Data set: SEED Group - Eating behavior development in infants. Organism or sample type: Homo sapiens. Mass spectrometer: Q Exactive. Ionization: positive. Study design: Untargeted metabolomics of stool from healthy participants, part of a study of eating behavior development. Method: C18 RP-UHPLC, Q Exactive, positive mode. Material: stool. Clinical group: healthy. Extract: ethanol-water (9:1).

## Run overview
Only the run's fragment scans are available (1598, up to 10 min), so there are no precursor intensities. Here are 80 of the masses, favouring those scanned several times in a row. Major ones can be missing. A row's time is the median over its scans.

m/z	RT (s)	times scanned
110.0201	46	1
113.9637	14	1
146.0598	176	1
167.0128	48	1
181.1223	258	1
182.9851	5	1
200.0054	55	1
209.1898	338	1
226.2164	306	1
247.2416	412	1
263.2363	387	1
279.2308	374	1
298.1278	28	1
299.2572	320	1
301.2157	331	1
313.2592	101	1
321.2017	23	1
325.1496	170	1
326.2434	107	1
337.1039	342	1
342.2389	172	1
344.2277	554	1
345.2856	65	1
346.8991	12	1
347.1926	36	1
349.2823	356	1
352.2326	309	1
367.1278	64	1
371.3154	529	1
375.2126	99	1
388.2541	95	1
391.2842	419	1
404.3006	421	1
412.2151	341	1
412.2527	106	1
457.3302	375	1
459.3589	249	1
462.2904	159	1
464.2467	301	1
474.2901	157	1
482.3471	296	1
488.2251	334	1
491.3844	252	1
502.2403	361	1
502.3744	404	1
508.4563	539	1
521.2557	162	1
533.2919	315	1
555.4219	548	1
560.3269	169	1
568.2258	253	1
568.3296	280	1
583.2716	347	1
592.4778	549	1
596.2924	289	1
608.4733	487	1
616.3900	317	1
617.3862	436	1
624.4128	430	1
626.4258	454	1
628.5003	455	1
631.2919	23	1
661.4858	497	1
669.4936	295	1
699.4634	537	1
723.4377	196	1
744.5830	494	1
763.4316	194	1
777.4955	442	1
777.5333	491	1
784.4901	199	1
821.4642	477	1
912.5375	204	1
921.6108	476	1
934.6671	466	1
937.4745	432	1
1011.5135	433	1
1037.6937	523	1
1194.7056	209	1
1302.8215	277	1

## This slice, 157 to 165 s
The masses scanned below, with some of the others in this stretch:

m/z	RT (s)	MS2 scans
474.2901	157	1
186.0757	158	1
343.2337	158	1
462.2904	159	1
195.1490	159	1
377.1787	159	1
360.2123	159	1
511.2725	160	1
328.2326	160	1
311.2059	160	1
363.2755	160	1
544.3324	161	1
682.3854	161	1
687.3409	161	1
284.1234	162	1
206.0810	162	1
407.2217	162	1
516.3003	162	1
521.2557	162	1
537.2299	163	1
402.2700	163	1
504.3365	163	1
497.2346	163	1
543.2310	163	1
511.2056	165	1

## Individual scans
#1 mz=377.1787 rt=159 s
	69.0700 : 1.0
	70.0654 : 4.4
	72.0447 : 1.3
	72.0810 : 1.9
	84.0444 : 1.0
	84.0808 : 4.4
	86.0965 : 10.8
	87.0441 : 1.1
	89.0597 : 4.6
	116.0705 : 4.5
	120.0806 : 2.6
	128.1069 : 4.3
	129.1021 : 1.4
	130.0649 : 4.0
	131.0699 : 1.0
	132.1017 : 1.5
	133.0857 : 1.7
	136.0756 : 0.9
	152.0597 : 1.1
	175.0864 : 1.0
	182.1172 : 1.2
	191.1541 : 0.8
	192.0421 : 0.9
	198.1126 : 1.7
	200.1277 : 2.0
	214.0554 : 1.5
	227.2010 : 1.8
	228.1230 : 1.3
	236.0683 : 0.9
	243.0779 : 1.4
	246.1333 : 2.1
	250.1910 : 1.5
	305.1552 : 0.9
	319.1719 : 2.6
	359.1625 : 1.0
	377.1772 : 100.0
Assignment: Low-mass fragments fit 130.0649 C9H8N+, 129.1021 C6H13N2O+, 120.0806 C8H10N+, 116.0705 C5H10NO2+, 89.0597 C4H9O2+, 87.0441 C4H7O2+, 86.0965 C5H12N+, 84.0808 C5H10N+, 84.0444 C4H6NO+, 72.0810 C4H10N+, 72.0447 C3H6NO+, 70.0654 C4H8N+, 69.0700 C5H9+. Commonly read as 130.0649 (indole methylene), 120.0806 (phenylalanine immonium), 89.0597 (polyethylene glycol unit), though other structures fit.

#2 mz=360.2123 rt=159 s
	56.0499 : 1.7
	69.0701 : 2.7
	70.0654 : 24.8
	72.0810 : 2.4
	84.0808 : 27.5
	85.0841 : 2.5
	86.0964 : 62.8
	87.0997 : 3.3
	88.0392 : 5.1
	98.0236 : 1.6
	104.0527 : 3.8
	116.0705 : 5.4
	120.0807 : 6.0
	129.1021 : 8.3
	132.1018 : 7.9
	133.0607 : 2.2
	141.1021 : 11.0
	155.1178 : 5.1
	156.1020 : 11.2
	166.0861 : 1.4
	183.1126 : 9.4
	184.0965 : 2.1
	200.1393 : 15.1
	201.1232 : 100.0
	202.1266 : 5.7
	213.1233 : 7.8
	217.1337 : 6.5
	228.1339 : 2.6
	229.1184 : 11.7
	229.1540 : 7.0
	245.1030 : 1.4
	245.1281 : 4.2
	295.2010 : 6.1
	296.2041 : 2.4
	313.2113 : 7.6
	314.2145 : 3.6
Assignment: Ion C16H30N3O6+, likely [M+H]+ of C16H29N3O6; structure open.
Ranked candidates for C16H29N3O6 [M+H]+:
  Ile-Asp-Ile, CCC(C)C(N)C(=O)NC(CC(=O)O)C(=O)NC(C(=O)O)C(C)CC: 0.13
  Leu-Asp-Ile, CCC(C)C(NC(=O)C(CC(=O)O)NC(=O)C(N)CC(C)C)C(=O)O: 0.08
  Ile-Asp-Leu, CCC(C)C(N)C(=O)NC(CC(=O)O)C(=O)NC(CC(C)C)C(=O)O: 0.06
  Leu-Asp-Leu, CC(C)CC(N)C(=O)NC(CC(=O)O)C(=O)NC(CC(C)C)C(=O)O: 0.06
  other: 0.67
Annotated peaks:
  m/z 245.1281 C14H17N2O2+
  m/z 229.1540 C11H21N2O3+
  m/z 229.1184 C10H17N2O4+
  m/z 217.1337 C13H17N2O+
  m/z 213.1233 C10H17N2O3+
  m/z 201.1232 C9H17N2O3+
  m/z 200.1393 C9H18N3O2+
  m/z 183.1126 C9H15N2O2+
  m/z 156.1020 C8H14NO2+
  m/z 155.1178 C8H15N2O+
  m/z 141.1021 C7H13N2O+
  m/z 132.1018 C6H14NO2+
  m/z 129.1021 C6H13N2O+
  m/z 120.0807 C8H10N+
  m/z 116.0705 C5H10NO2+
  m/z 88.0392 C3H6NO2+
  m/z 86.0964 C5H12N+
  m/z 84.0808 C5H10N+
  m/z 70.0654 C4H8N+

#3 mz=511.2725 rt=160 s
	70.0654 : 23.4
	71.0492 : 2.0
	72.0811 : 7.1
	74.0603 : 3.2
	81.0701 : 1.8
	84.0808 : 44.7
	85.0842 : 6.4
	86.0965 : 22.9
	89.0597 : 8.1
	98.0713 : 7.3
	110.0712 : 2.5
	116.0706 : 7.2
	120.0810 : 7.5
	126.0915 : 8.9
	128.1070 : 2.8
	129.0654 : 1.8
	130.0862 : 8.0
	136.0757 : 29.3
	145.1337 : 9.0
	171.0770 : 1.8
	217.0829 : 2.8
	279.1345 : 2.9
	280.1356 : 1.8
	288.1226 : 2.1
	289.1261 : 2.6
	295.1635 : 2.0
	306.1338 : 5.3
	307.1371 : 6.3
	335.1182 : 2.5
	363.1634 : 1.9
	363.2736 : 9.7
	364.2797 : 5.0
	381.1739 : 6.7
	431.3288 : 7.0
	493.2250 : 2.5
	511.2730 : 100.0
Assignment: Low-mass fragments fit 145.1337 C7H17N2O+, 136.0757 C8H10NO+, 130.0862 C6H12NO2+, 128.1070 C7H14NO+, 126.0915 C7H12NO+, 120.0810 C8H10N+, 116.0706 C5H10NO2+, 110.0712 C5H8N3+, 98.0713 C4H8N3+, 89.0597 C4H9O2+, 86.0965 C5H12N+, 84.0808 C5H10N+, 74.0603 C3H8NO+, 72.0811 C4H10N+, 70.0654 C4H8N+. Commonly read as 136.0757 (tyrosine immonium), 120.0810 (phenylalanine immonium), 89.0597 (polyethylene glycol unit), though other structures fit.

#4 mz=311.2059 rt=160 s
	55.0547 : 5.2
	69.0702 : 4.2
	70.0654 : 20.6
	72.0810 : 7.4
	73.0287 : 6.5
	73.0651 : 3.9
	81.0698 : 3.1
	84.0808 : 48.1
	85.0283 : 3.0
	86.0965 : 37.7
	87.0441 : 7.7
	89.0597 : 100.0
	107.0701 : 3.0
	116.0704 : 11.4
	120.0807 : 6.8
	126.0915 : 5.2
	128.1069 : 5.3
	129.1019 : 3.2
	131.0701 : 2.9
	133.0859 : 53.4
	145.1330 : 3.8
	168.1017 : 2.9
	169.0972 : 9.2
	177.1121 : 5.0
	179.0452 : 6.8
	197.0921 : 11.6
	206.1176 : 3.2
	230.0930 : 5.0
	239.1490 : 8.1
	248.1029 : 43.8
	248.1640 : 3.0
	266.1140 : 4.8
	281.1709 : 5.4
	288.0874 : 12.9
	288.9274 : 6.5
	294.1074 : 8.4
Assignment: Low-mass fragments fit 169.0972 C8H13N2O2+, 128.1069 C7H14NO+, 126.0915 C7H12NO+, 120.0807 C8H10N+, 116.0704 C5H10NO2+, 89.0597 C4H9O2+, 87.0441 C4H7O2+, 86.0965 C5H12N+, 84.0808 C5H10N+, 73.0287 C3H5O2+, 72.0810 C4H10N+, 70.0654 C4H8N+, 55.0547 C4H7+. Commonly read as 89.0597 (polyethylene glycol unit), 86.0965 (leucine or isoleucine immonium), 84.0808 (lysine or pipecolate immonium), though other structures fit.

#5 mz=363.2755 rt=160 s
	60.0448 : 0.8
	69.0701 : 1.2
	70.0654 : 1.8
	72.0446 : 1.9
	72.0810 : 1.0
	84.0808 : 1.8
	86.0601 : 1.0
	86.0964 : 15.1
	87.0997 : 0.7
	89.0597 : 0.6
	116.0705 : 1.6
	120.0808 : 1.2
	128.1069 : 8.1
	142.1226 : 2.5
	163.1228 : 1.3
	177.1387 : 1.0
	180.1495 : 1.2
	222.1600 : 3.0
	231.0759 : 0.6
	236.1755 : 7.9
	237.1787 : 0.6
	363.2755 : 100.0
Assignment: Candidate ion formulas, none certain: C20H35N4O2+, score 0.33. Low-mass fragments fit 163.1228 C10H15N2+, 142.1226 C8H16NO+, 128.1069 C7H14NO+, 120.0808 C8H10N+, 116.0705 C5H10NO2+, 86.0964 C5H12N+, 86.0601 C4H8NO+, 84.0808 C5H10N+, 72.0810 C4H10N+, 72.0446 C3H6NO+, 70.0654 C4H8N+, 69.0701 C5H9+, 60.0448 C2H6NO+. Commonly read as 86.0964 (leucine or isoleucine immonium), though other structures fit.

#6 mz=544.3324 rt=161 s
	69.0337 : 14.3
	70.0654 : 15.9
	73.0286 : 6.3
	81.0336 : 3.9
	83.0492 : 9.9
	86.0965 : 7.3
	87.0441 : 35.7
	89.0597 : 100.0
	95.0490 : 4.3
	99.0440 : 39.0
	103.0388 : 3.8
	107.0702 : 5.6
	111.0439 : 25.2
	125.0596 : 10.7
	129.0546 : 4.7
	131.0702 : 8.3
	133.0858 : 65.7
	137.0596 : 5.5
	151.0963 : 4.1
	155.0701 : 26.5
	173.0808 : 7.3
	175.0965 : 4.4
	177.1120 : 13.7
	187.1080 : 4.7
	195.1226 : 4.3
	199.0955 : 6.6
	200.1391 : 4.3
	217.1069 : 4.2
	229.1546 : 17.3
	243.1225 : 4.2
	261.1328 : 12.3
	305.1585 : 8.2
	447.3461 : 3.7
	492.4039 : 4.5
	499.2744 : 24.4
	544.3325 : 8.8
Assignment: Ion formula probably C24H50NO12+.
Annotated peaks:
  m/z 544.3325 C24H50NO12+ (precursor)
  m/z 499.2744 C22H43O12+
  m/z 261.1328 C12H21O6+
  m/z 243.1225 C12H19O5+
  m/z 217.1069 C10H17O5+
  m/z 199.0955 C10H15O4+
  m/z 195.1226 C8H19O5+
  m/z 177.1120 C8H17O4+
  m/z 175.0965 C8H15O4+
  m/z 173.0808 C8H13O4+
  m/z 155.0701 C8H11O3+
  m/z 151.0963 C6H15O4+
  m/z 137.0596 C8H9O2+
  m/z 131.0702 C6H11O3+
  m/z 129.0546 C6H9O3+
  m/z 125.0596 C7H9O2+
  m/z 111.0439 C6H7O2+
  m/z 107.0702 C4H11O3+
  m/z 99.0440 C5H7O2+
  m/z 95.0490 C6H7O+
  m/z 89.0597 C4H9O2+
  m/z 87.0441 C4H7O2+
  m/z 83.0492 C5H7O+
  m/z 73.0286 C3H5O2+
  m/z 69.0337 C4H5O+

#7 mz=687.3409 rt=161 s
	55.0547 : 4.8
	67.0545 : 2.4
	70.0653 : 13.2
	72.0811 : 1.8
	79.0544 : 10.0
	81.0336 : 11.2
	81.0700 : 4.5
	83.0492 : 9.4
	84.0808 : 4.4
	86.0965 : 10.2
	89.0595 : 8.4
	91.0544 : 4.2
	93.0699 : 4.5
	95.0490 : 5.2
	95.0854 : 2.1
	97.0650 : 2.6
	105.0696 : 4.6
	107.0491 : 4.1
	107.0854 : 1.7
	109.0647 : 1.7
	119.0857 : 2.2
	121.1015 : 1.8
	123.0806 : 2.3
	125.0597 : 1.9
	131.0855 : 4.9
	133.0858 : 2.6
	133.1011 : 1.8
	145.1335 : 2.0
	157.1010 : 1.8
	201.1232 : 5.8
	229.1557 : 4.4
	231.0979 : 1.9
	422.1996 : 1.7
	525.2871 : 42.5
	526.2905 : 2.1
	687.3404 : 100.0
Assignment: Neutral losses: C6H10O5 to 525.2871. Low-mass fragments fit 131.0855 C10H11+, 123.0806 C8H11O+, 119.0857 C9H11+, 107.0491 C7H7O+, 105.0696 C8H9+, 97.0650 C6H9O+, 93.0699 C7H9+, 91.0544 C7H7+, 89.0595 C4H9O2+, 86.0965 C5H12N+, 84.0808 C5H10N+, 83.0492 C5H7O+, 81.0700 C6H9+, 81.0336 C5H5O+, 79.0544 C6H7+, 70.0653 C4H8N+, 67.0545 C5H7+, 55.0547 C4H7+. Commonly read as 89.0595 (polyethylene glycol unit), 86.0965 (leucine or isoleucine immonium), 70.0653 (proline immonium), though other structures fit.

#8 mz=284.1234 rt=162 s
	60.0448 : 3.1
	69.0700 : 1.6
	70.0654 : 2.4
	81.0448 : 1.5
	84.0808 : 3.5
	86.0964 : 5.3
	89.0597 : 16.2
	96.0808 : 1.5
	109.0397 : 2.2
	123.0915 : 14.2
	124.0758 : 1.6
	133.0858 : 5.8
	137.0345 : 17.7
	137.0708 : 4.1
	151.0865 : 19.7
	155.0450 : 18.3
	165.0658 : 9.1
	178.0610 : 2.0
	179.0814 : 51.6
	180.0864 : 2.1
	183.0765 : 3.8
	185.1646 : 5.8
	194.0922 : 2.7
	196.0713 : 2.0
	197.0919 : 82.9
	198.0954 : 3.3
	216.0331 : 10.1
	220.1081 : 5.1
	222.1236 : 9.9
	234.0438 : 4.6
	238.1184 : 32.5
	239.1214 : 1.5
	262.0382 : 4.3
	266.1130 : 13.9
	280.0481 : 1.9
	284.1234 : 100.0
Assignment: Ion C12H18N3O5+, likely [M+H]+ of C12H17N3O5; structure open. Class: Carboxylic acids and derivatives.
Annotated peaks:
  m/z 284.1234 C12H18N3O5+ (precursor)
  m/z 266.1130 C12H16N3O4+
  m/z 238.1184 C11H16N3O3+
  m/z 222.1236 C11H16N3O2+
  m/z 220.1081 C11H14N3O2+
  m/z 197.0919 C9H13N2O3+
  m/z 183.0765 C8H11N2O3+
  m/z 179.0814 C9H11N2O2+
  m/z 165.0658 C8H9N2O2+
  m/z 155.0450 C6H7N2O3+
  m/z 151.0865 C8H11N2O+
  m/z 137.0708 C7H9N2O+
  m/z 137.0345 C6H5N2O2+
  m/z 123.0915 C7H11N2+
  m/z 89.0597 C4H9O2+
  m/z 86.0964 C5H12N+
  m/z 84.0808 C5H10N+

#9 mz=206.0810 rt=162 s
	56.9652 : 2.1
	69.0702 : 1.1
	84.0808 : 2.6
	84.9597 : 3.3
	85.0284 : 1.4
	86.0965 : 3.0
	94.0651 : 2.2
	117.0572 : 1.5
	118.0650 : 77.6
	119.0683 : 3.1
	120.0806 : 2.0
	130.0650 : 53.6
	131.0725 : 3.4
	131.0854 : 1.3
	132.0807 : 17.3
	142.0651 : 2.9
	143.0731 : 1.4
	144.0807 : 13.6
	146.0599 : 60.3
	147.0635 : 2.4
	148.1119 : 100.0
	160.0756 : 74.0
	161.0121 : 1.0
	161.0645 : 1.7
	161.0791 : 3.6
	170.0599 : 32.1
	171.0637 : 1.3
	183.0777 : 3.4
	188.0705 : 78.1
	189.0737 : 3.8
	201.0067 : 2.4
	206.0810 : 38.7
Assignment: Likely Indolelactic acid, O=C(O)C(O)Cc1c[nH]c2ccccc12 (C11H11NO3, [M+H]+). Class: Indoles and derivatives.
Ranked candidates for C11H11NO3 [M+H]+:
  Indolelactic acid, O=C(O)C(O)Cc1c[nH]c2ccccc12: 0.89
  other: 0.11
Annotated peaks:
  m/z 206.0810 C11H12NO3+ (precursor)
  m/z 188.0705 C11H10NO2+
  m/z 170.0599 C11H8NO+
  m/z 160.0756 C10H10NO+
  m/z 146.0599 C9H8NO+
  m/z 144.0807 C10H10N+
  m/z 132.0807 C9H10N+ (piece *Cc1c[nH]c2ccccc12)
  m/z 130.0650 C9H8N+ indolylmethyl (quinolinium)
  m/z 118.0650 C8H8N+ (piece *c1c[nH]c2ccccc12)

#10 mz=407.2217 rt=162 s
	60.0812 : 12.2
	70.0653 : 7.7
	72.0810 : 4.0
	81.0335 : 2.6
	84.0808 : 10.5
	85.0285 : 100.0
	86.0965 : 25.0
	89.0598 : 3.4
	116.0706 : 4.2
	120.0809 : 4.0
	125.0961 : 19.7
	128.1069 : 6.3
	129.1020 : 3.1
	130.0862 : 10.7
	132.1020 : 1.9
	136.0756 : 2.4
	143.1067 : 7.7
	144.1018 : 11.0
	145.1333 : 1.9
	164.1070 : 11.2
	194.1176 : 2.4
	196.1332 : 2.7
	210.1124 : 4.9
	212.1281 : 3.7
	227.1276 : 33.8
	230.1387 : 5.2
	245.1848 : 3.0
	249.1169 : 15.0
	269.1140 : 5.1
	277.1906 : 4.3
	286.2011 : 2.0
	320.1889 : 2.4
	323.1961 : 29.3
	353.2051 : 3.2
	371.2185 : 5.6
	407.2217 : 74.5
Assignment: Ion C18H35N2O6S+, likely [M+H]+ of C18H34N2O6S; structure open. This scan alone may not settle the call.
Ranked candidates for C18H34N2O6S [M+H]+:
  CCCCCC(CC(=O)OC(CC(=O)[O-])C[N+](C)(C)C)SCC(N)C(=O)O (in silico): 0.15
  other: 0.85
Annotated peaks:
  m/z 407.2217 C18H35N2O6S+ (precursor)
  m/z 371.2185 C18H31N2O6+
  m/z 323.1961 C17H27N2O4+
  m/z 277.1906 C16H25N2O2+
  m/z 230.1387 C11H20NO4+
  m/z 227.1276 C12H19O4+
  m/z 210.1124 C11H16NO3+
  m/z 164.1070 C10H14NO+
  m/z 144.1018 C7H14NO2+
  m/z 143.1067 C8H15O2+
  m/z 130.0862 C6H12NO2+
  m/z 128.1069 C7H14NO+
  m/z 125.0961 C8H13O+
  m/z 120.0809 C8H10N+
  m/z 116.0706 C5H10NO2+
  m/z 86.0965 C5H12N+
  m/z 85.0285 C4H5O2+
  m/z 84.0808 C5H10N+
  m/z 70.0653 C4H8N+
  m/z 60.0812 C3H10N+

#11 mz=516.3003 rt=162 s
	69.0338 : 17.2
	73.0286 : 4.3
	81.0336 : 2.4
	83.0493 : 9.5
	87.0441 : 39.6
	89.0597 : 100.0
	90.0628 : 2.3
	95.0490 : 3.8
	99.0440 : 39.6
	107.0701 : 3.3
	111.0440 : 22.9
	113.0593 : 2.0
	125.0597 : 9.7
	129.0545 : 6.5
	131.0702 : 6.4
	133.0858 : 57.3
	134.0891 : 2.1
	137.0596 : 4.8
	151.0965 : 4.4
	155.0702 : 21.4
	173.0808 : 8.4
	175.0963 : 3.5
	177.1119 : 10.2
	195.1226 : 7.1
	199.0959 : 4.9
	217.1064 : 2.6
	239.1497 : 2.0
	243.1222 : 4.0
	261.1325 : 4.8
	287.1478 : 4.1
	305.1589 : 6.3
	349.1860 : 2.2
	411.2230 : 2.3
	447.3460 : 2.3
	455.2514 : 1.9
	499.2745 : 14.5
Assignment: Ion formula probably C22H46NO12+.
Ranked candidates for C22H42O12 [M+NH4]+:
  OCCOCCOCCOCCOC1COC2C(OCCOCCOCCOCCO)COC12: 0.28
  O=C(CCCCC(=O)OCCOCCOCCOCCO)OCCOCCOCCOCCO: 0.06
  OCCOCCOCCOCCOCCOC1COC2C(OCCOCCOCCO)COC12 (in silico): 0.03
  other: 0.63
Annotated peaks:
  m/z 499.2745 C22H43O12+
  m/z 261.1325 C12H21O6+
  m/z 243.1222 C12H19O5+
  m/z 199.0959 C10H15O4+
  m/z 195.1226 C8H19O5+
  m/z 177.1119 C8H17O4+
  m/z 173.0808 C8H13O4+
  m/z 155.0702 C8H11O3+
  m/z 151.0965 C6H15O4+
  m/z 137.0596 C8H9O2+
  m/z 131.0702 C6H11O3+
  m/z 129.0545 C6H9O3+
  m/z 125.0597 C7H9O2+
  m/z 111.0440 C6H7O2+
  m/z 99.0440 C5H7O2+
  m/z 89.0597 C4H9O2+
  m/z 87.0441 C4H7O2+
  m/z 83.0493 C5H7O+
  m/z 73.0286 C3H5O2+
  m/z 69.0338 C4H5O+

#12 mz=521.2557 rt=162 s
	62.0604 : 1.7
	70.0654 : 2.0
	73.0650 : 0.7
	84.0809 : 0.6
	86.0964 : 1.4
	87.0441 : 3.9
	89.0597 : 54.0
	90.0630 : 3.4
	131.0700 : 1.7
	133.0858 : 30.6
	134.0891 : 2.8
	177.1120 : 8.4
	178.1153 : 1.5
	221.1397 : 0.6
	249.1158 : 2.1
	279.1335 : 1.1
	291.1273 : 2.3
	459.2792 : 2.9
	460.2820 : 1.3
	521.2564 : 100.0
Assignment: Ion C22H42NaO12+, likely [M+Na]+ of C22H42O12; structure open. This ion alone may not settle the call.
Annotated peaks:
  m/z 521.2564 C22H42NaO12+ (precursor)
  m/z 177.1120 C8H17O4+
  m/z 89.0597 C4H9O2+
  m/z 87.0441 C4H7O2+

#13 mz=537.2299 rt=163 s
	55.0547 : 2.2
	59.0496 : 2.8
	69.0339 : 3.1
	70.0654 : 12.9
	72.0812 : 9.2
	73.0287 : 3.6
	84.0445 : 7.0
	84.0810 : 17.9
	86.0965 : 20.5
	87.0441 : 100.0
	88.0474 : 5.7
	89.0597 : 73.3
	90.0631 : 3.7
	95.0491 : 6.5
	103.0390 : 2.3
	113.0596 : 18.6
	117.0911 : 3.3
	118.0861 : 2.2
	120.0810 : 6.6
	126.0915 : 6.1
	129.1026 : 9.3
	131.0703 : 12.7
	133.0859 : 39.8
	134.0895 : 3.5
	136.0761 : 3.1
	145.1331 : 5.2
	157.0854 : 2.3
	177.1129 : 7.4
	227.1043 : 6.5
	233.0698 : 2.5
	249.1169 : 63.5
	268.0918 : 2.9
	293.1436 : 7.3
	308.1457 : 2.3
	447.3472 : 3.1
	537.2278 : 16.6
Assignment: Appears at about the same time as scan 12, and the two masses fit one molecule, C22H42O12, as [M+Na]+ there and [M+K]+ here. Going by this scan only: Low-mass fragments fit 131.0703 C6H11O3+, 129.1026 C6H13N2O+, 126.0915 C7H12NO+, 120.0810 C8H10N+, 113.0596 C6H9O2+, 95.0491 C6H7O+, 89.0597 C4H9O2+, 87.0441 C4H7O2+, 86.0965 C5H12N+, 84.0810 C5H10N+, 84.0445 C4H6NO+, 72.0812 C4H10N+, 70.0654 C4H8N+. Commonly read as 89.0597 (polyethylene glycol unit), 86.0965 (leucine or isoleucine immonium), 84.0810 (lysine or pipecolate immonium), though other structures fit.

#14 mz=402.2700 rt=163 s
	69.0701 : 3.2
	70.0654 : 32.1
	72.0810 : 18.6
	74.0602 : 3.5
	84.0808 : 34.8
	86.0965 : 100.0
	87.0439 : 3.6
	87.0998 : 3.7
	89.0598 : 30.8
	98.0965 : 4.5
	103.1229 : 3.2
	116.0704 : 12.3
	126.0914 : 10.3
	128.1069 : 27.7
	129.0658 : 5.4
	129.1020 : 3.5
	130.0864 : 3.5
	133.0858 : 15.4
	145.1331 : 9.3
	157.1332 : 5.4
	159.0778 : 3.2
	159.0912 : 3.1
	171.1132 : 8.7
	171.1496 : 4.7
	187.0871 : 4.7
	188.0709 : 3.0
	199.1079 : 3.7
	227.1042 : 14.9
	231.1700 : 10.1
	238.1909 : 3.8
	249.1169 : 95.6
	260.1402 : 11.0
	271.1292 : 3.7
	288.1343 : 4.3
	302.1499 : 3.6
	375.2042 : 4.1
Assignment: The ion is C17H40NO9+. Class: Organooxygen compounds. This scan alone may not settle the call.
Annotated peaks:
  m/z 89.0598 C4H9O2+

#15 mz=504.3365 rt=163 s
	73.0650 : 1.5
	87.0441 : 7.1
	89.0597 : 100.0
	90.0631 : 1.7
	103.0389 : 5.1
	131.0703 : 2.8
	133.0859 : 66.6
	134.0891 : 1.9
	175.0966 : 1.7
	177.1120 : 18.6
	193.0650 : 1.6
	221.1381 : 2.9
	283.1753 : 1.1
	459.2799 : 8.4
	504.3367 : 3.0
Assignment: Tentatively CCOCCOCCOCCOCCOCCOCCOCCOCCOCCOCCO (C22H46O11, [M+NH4]+). Class: Organooxygen compounds.
Ranked candidates for C22H46O11 [M+NH4]+:
  CCOCCOCCOCCOCCOCCOCCOCCOCCOCCOCCO: 0.64
  OCCOCCOCCOCCOCCCCOCCOCCOCCOCCOCCO: 0.03
  other: 0.33
Annotated peaks:
  m/z 504.3367 C22H50NO11+ (precursor)
  m/z 459.2799 C20H43O11+
  m/z 177.1120 C8H17O4+
  m/z 103.0389 C4H7O3+
  m/z 89.0597 C4H9O2+
  m/z 87.0441 C4H7O2+

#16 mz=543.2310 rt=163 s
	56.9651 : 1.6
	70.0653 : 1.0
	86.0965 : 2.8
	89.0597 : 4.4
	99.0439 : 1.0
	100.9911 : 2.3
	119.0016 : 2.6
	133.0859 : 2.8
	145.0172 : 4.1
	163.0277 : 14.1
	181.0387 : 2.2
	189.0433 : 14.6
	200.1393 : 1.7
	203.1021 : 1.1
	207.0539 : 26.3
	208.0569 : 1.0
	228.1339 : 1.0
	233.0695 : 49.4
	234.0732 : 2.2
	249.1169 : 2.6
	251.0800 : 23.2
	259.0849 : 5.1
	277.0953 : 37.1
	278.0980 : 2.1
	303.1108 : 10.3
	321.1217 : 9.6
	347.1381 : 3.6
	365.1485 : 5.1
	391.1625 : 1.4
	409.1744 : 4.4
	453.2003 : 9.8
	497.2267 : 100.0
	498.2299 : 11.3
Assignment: Ion formula probably C26H36N2NaO9+. This ion alone may not settle the call.
Annotated peaks:
  m/z 497.2267 C25H34N2NaO7+
  m/z 365.1485 C19H22N2NaO4+
  m/z 321.1217 C17H18N2NaO3+
  m/z 303.1108 C17H16N2NaO2+
  m/z 277.0953 C15H14N2NaO2+
  m/z 259.0849 C15H12N2NaO+
  m/z 251.0800 C13H12N2NaO2+
  m/z 233.0695 C13H10N2NaO+
  m/z 89.0597 C4H9O2+

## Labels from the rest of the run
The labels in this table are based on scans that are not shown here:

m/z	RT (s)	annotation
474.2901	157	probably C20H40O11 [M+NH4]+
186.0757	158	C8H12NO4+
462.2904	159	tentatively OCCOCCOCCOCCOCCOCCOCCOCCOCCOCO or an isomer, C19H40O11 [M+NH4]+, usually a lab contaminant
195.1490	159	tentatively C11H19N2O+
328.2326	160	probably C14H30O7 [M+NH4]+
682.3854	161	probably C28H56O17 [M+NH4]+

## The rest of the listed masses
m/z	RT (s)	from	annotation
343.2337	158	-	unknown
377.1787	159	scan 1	unknown
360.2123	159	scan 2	probably C16H29N3O6 [M+H]+
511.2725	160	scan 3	unknown
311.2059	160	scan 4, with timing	probably [M+H]+ of the molecule that gives 328.2326 (C14H30O7)
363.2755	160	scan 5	unknown
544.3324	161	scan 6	tentatively C24H50NO12+
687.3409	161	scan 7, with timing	probably [M+Na]+ of the molecule that gives 682.3854 (C28H56O17)
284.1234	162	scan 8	probably C12H17N3O5 [M+H]+
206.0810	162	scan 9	likely Indolelactic acid, C11H11NO3 [M+H]+
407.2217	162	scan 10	probably C18H34N2O6S [M+H]+
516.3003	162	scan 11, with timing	probably [M+NH4]+ of the molecule that gives 521.2557 (C22H42O12)
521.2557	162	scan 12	probably C22H42O12 [M+Na]+
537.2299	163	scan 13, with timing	probably [M+K]+ of the molecule that gives 521.2557 (C22H42O12)
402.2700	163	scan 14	probably C17H40NO9+, in a PEG-type series, so probably a contaminant
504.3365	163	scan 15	tentatively CCOCCOCCOCCOCCOCCOCCOCCOCCOCCOCCO, C22H46O11 [M+NH4]+, usually a lab contaminant
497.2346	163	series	probably a PEG-type polymer or detergent, one of a series with steps of C2H4O
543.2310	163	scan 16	tentatively C26H36N2NaO9+
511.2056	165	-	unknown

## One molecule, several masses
- At 160 s, 2 masses probably come from one molecule, C14H30O7: 328.2326 [M+NH4]+ and 311.2059 [M+H]+.
- At 161 s, 2 masses probably come from one molecule, C28H56O17: 682.3854 [M+NH4]+ and 687.3409 [M+Na]+.
- At 162 s, 3 masses probably come from one molecule, C22H42O12: 521.2557 [M+Na]+, 516.3003 [M+NH4]+ and 537.2299 [M+K]+.